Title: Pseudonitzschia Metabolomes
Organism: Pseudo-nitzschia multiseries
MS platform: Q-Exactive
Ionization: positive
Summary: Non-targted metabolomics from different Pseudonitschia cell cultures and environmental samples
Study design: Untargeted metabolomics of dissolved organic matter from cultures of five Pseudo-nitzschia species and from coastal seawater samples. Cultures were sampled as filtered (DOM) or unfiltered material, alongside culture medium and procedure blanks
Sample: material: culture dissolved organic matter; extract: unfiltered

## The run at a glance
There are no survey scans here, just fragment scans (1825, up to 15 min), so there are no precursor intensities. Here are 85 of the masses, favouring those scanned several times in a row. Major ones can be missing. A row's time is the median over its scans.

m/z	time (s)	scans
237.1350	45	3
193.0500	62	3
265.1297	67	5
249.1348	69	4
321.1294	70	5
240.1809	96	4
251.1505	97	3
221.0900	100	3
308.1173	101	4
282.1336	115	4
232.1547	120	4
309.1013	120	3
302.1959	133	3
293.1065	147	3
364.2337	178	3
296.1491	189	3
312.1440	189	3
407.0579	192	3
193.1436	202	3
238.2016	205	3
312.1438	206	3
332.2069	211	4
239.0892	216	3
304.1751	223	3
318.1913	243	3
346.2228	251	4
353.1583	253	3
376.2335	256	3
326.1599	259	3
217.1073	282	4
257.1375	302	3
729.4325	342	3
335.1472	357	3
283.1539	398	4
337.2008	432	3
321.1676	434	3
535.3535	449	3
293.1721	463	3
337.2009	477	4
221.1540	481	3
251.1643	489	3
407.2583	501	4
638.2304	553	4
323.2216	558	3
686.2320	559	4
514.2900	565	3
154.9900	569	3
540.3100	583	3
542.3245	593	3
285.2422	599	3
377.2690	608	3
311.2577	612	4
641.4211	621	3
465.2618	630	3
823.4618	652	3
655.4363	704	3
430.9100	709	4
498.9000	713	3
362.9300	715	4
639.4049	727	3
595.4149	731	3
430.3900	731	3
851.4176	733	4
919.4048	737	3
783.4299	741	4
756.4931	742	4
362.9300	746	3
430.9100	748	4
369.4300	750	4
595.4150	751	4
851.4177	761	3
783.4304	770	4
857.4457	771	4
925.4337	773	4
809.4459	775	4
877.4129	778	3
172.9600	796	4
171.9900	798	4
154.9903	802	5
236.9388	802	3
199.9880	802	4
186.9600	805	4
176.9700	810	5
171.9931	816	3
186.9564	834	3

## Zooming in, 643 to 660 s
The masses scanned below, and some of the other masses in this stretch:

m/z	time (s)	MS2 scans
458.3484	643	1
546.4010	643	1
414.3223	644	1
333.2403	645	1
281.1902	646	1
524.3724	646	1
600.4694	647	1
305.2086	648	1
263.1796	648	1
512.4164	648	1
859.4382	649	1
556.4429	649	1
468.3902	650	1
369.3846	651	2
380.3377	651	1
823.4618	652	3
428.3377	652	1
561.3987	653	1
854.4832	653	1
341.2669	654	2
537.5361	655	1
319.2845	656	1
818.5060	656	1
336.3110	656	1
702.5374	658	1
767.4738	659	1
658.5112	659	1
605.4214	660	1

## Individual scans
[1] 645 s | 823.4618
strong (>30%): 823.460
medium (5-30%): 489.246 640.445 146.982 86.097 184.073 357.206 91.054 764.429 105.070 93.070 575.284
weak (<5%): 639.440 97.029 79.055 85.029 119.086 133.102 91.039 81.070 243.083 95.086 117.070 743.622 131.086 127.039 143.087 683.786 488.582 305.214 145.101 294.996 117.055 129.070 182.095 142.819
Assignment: By mass alone: 145.101 C11H13+, 131.086 C10H11+, 119.086 C9H11+, 117.070 C9H9+, 105.070 C8H9+, 97.029 C5H5O2+, 95.086 C7H11+, 93.070 C7H9+, 91.054 C7H7+, 91.039 C3H7O3+, 86.097 C5H12N+, 85.029 C4H5O2+, 81.070 C6H9+, 79.055 C6H7+. Commonly read as 91.054 (benzyl or tropylium), though other structures fit.

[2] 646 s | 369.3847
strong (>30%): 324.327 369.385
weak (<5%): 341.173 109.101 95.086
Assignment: [M+H]+ of C23H48N2O; a weak lead is Stearamidopropyl dimethylamine, CCCCCCCCCCCCCCCCCC(=O)NCCCN(C)C or something close to it. Confidence 0.52. Class: Fatty Acyls.
Fragment ions: m/z 369.385 precursor; m/z 324.327 C21H42NO+ (loss of C2H7N)
Candidates for C23H48N2O [M+H]+, with the chance of each: Stearamidopropyl dimethylamine, CCCCCCCCCCCCCCCCCC(=O)NCCCN(C)C, p=0.48; not listed, p=0.52

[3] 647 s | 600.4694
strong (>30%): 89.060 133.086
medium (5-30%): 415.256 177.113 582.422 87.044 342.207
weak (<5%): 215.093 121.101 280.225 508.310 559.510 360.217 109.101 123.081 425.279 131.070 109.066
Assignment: Likely Polidocanol, CCCCCCCCCCCCOCCOCCOCCOCCOCCOCCOCCOCCOCCO or a close isomer (C30H62O10, [M+NH4]+). Confidence 0.84. Class: Organooxygen compounds.
Fragment ions: m/z 415.256 C18H39O10+ (loss of C12H27N); m/z 177.113 C8H17O4+; m/z 133.086 C6H13O3+; m/z 121.101 C9H13+; m/z 89.060 C4H9O2+; m/z 87.044 C4H7O2+

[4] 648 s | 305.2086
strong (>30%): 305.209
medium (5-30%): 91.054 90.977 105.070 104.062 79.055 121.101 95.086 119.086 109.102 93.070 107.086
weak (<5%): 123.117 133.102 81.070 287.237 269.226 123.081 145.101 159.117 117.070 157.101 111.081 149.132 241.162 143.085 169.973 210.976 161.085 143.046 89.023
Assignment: By mass alone: 149.132 C11H17+, 123.117 C9H15+, 123.081 C8H11O+, 121.101 C9H13+, 111.081 C7H11O+, 109.102 C8H13+, 107.086 C8H11+, 105.070 C8H9+, 95.086 C7H11+, 93.070 C7H9+, 91.054 C7H7+, 89.023 C3H5O3+, 81.070 C6H9+, 79.055 C6H7+. Commonly read as 91.054 (benzyl or tropylium), though other structures fit.

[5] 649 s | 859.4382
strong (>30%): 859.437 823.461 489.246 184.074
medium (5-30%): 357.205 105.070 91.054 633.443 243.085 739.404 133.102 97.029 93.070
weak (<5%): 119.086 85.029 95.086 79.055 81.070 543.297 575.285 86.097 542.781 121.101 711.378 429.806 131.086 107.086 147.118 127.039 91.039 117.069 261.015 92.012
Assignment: Mass differences fit HCl to 823.461. By mass alone: 133.102 C10H13+, 119.086 C9H11+, 105.070 C8H9+, 97.029 C5H5O2+, 95.086 C7H11+, 93.070 C7H9+, 91.054 C7H7+, 85.029 C4H5O2+, 81.070 C6H9+, 79.055 C6H7+.

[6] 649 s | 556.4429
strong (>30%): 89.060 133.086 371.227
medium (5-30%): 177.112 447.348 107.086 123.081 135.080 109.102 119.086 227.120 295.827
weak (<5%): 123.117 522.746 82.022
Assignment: Likely Octaethylene glycol monododecyl ether, CCCCCCCCCCCCOCCOCCOCCOCCOCCOCCOCCOCCO or a close isomer (C28H58O9, [M+NH4]+). Confidence 0.74. Class: Organooxygen compounds.
Fragment ions: m/z 371.227 C16H35O9+ (loss of C12H27N); m/z 177.112 C8H17O4+; m/z 133.086 C6H13O3+; m/z 123.117 C9H15+; m/z 123.081 C8H11O+; m/z 119.086 C9H11+; m/z 109.102 C8H13+; m/z 107.086 C8H11+; m/z 89.060 C4H9O2+

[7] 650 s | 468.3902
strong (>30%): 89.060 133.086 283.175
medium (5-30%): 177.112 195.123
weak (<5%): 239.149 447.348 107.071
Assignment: Likely formula C24H50O7 ([M+NH4]+, ion C24H54NO7+). Confidence 0.84. Class: Organooxygen compounds.
Fragment ions: m/z 283.175 C12H27O7+ (loss of C12H27N); m/z 195.123 C8H19O5+
Candidates for C24H50O7 [M+NH4]+, with the chance of each: Hexaethylene glycol monododecyl ether, CCCCCCCCCCCCOCCOCCOCCOCCOCCOCCO, p=0.38; CCCCCCCCCCC(C)OCCOCCOCCOCCOCCOCCO (in silico), p=0.05; not listed, p=0.57

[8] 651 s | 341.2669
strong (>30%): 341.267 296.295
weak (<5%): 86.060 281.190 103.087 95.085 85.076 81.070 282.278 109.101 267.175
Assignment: The ion is C18H38NaO4+. This ion alone may not settle the call.

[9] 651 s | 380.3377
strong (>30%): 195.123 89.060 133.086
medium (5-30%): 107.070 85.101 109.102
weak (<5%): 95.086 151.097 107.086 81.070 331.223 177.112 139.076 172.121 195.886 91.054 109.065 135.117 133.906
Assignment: [M+NH4]+ of C20H42O5; a weak lead is 3,6,9,12-Tetraoxatetracosan-1-ol, CCCCCCCCCCCCOCCOCCOCCOCCO or something close to it. Confidence 0.68. Class: Organooxygen compounds.
Fragment ions: m/z 195.123 C8H19O5+ (loss of C12H27N); m/z 109.102 C8H13+; m/z 107.070 C4H11O3+; m/z 95.086 C7H11+; m/z 85.101 C6H13+

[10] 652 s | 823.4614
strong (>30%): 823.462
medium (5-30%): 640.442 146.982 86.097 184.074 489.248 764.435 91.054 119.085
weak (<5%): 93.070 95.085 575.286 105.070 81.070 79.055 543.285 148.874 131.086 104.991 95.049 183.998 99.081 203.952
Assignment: By mass alone: 131.086 C10H11+, 119.085 C9H11+, 105.070 C8H9+, 99.081 C6H11O+, 95.085 C7H11+, 95.049 C6H7O+, 93.070 C7H9+, 91.054 C7H7+, 86.097 C5H12N+, 81.070 C6H9+, 79.055 C6H7+. Commonly read as 91.054 (benzyl or tropylium), though other structures fit.

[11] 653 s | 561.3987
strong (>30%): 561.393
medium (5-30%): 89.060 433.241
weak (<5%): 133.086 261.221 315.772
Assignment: Appears at about the same time as scan 6, and the two masses fit one molecule, C28H58O9, as [M+NH4]+ there and [M+Na]+ here. From this scan alone: By mass alone: 133.086 C6H13O3+, 89.060 C4H9O2+. Commonly read as 133.086 (polyethylene glycol unit), 89.060 (polyethylene glycol unit), though other structures fit. Formula candidates: C28H58NaO9+, score 0.17.

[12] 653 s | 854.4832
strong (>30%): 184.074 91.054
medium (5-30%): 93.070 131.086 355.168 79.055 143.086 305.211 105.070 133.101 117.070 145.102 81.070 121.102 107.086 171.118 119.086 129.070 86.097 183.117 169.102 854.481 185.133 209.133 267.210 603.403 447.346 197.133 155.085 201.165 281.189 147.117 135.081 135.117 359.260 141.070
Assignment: By mass alone: 171.118 C13H15+, 169.102 C13H13+, 155.085 C12H11+, 147.117 C11H15+, 145.102 C11H13+, 143.086 C11H11+, 141.070 C11H9+, 135.117 C10H15+, 135.081 C9H11O+, 133.101 C10H13+, 131.086 C10H11+, 129.070 C10H9+, 121.102 C9H13+, 119.086 C9H11+, 117.070 C9H9+, 107.086 C8H11+, 105.070 C8H9+, 93.070 C7H9+, 91.054 C7H7+, 86.097 C5H12N+, 81.070 C6H9+, 79.055 C6H7+. Commonly read as 91.054 (benzyl or tropylium), though other structures fit.

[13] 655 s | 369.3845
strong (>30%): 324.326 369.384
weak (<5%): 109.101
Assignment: [M+H]+ of C23H48N2O; a weak lead is Stearamidopropyl dimethylamine, CCCCCCCCCCCCCCCCCC(=O)NCCCN(C)C or something close to it. Confidence 0.52. Class: Fatty Acyls.
Fragment ions: m/z 369.384 precursor; m/z 324.326 C21H42NO+ (loss of C2H7N)
Candidates for C23H48N2O [M+H]+, with the chance of each: Stearamidopropyl dimethylamine, CCCCCCCCCCCCCCCCCC(=O)NCCCN(C)C, p=0.48; not listed, p=0.52

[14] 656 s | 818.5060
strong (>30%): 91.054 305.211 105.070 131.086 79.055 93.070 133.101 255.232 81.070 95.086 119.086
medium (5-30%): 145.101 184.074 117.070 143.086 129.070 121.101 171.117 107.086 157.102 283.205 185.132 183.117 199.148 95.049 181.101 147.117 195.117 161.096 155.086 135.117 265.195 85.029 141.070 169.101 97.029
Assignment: By mass alone: 171.117 C13H15+, 169.101 C13H13+, 157.102 C12H13+, 155.086 C12H11+, 147.117 C11H15+, 145.101 C11H13+, 143.086 C11H11+, 141.070 C11H9+, 135.117 C10H15+, 133.101 C10H13+, 131.086 C10H11+, 129.070 C10H9+, 121.101 C9H13+, 119.086 C9H11+, 117.070 C9H9+, 107.086 C8H11+, 105.070 C8H9+, 97.029 C5H5O2+, 95.086 C7H11+, 95.049 C6H7O+, 93.070 C7H9+, 91.054 C7H7+, 85.029 C4H5O2+, 81.070 C6H9+, 79.055 C6H7+. Commonly read as 91.054 (benzyl or tropylium), though other structures fit.

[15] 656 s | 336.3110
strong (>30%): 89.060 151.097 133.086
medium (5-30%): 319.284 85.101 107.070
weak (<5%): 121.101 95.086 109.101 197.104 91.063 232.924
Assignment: Likely Triethylene Glycol Monododecyl Ether, CCCCCCCCCCCCOCCOCCOCCO or a close isomer (C18H38O4, [M+NH4]+). Confidence 0.72. Class: Organooxygen compounds.
Fragment ions: m/z 319.284 C18H39O4+ (loss of NH3); m/z 151.097 C6H15O4+ (loss of C12H27N); m/z 107.070 C4H11O3+; m/z 85.101 C6H13+

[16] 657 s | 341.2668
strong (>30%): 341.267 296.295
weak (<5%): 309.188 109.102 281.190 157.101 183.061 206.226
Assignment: Comes out with scan 15, and the two masses fit one molecule, C18H38O4, as [M+NH4]+ there and [M+Na]+ here. That would make the ion C18H38NaO4+.

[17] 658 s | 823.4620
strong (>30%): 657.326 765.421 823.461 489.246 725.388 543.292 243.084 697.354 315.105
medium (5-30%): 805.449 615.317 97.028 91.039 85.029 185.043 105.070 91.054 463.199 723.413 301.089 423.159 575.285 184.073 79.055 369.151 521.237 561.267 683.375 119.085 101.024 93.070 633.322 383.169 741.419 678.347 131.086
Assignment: By mass alone: 131.086 C10H11+, 119.085 C9H11+, 105.070 C8H9+, 101.024 C4H5O3+, 97.028 C5H5O2+, 93.070 C7H9+, 91.054 C7H7+, 91.039 C3H7O3+, 85.029 C4H5O2+, 79.055 C6H7+.

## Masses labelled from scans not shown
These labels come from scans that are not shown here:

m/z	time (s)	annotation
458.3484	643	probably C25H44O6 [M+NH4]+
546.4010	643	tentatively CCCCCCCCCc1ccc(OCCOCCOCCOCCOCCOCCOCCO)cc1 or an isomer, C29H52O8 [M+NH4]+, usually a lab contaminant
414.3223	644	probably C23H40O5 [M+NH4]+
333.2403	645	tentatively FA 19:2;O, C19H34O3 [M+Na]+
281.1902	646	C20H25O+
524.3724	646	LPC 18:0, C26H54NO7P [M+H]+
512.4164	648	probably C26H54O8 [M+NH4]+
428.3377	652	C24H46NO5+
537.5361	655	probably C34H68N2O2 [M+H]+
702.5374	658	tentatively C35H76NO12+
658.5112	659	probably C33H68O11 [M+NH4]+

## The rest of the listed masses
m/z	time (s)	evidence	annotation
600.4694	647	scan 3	likely Polidocanol or an isomer, C30H62O10 [M+NH4]+, usually a lab contaminant
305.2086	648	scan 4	no label
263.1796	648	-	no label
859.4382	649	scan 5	no label
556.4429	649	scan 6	likely Octaethylene glycol monododecyl ether or an isomer, C28H58O9 [M+NH4]+, usually a lab contaminant
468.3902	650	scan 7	probably C24H50O7 [M+NH4]+
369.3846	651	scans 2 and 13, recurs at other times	tentatively Stearamidopropyl dimethylamine or an isomer, C23H48N2O [M+H]+, usually a lab contaminant (perhaps background, or a peak's tail)
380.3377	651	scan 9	tentatively 3,6,9,12-Tetraoxatetracosan-1-ol or an isomer, C20H42O5 [M+NH4]+, usually a lab contaminant
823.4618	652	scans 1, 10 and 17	no label
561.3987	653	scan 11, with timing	probably [M+Na]+ of the molecule that gives 556.4429 (likely Octaethylene glycol monododecyl ether or an isomer), usually a lab contaminant
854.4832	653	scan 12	no label
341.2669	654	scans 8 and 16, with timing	probably [M+Na]+ of the molecule that gives 336.3110 (likely Triethylene Glycol Monododecyl Ether or an isomer), usually a lab contaminant
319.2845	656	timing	probably [M+H]+ of the molecule that gives 336.3110 (likely Triethylene Glycol Monododecyl Ether or an isomer), usually a lab contaminant
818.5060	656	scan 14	no label
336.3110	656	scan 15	likely Triethylene Glycol Monododecyl Ether or an isomer, C18H38O4 [M+NH4]+, usually a lab contaminant
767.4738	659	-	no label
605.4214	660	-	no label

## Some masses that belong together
- At 649 s, 2 masses probably come from one molecule, likely Octaethylene glycol monododecyl ether or an isomer (C28H58O9), usually a lab contaminant: 556.4429 [M+NH4]+ and 561.3987 [M+Na]+.
- At 656 s, 3 masses probably come from one molecule, likely Triethylene Glycol Monododecyl Ether or an isomer (C18H38O4), usually a lab contaminant: 336.3110 [M+NH4]+, 319.2845 [M+H]+ and 341.2669 [M+Na]+.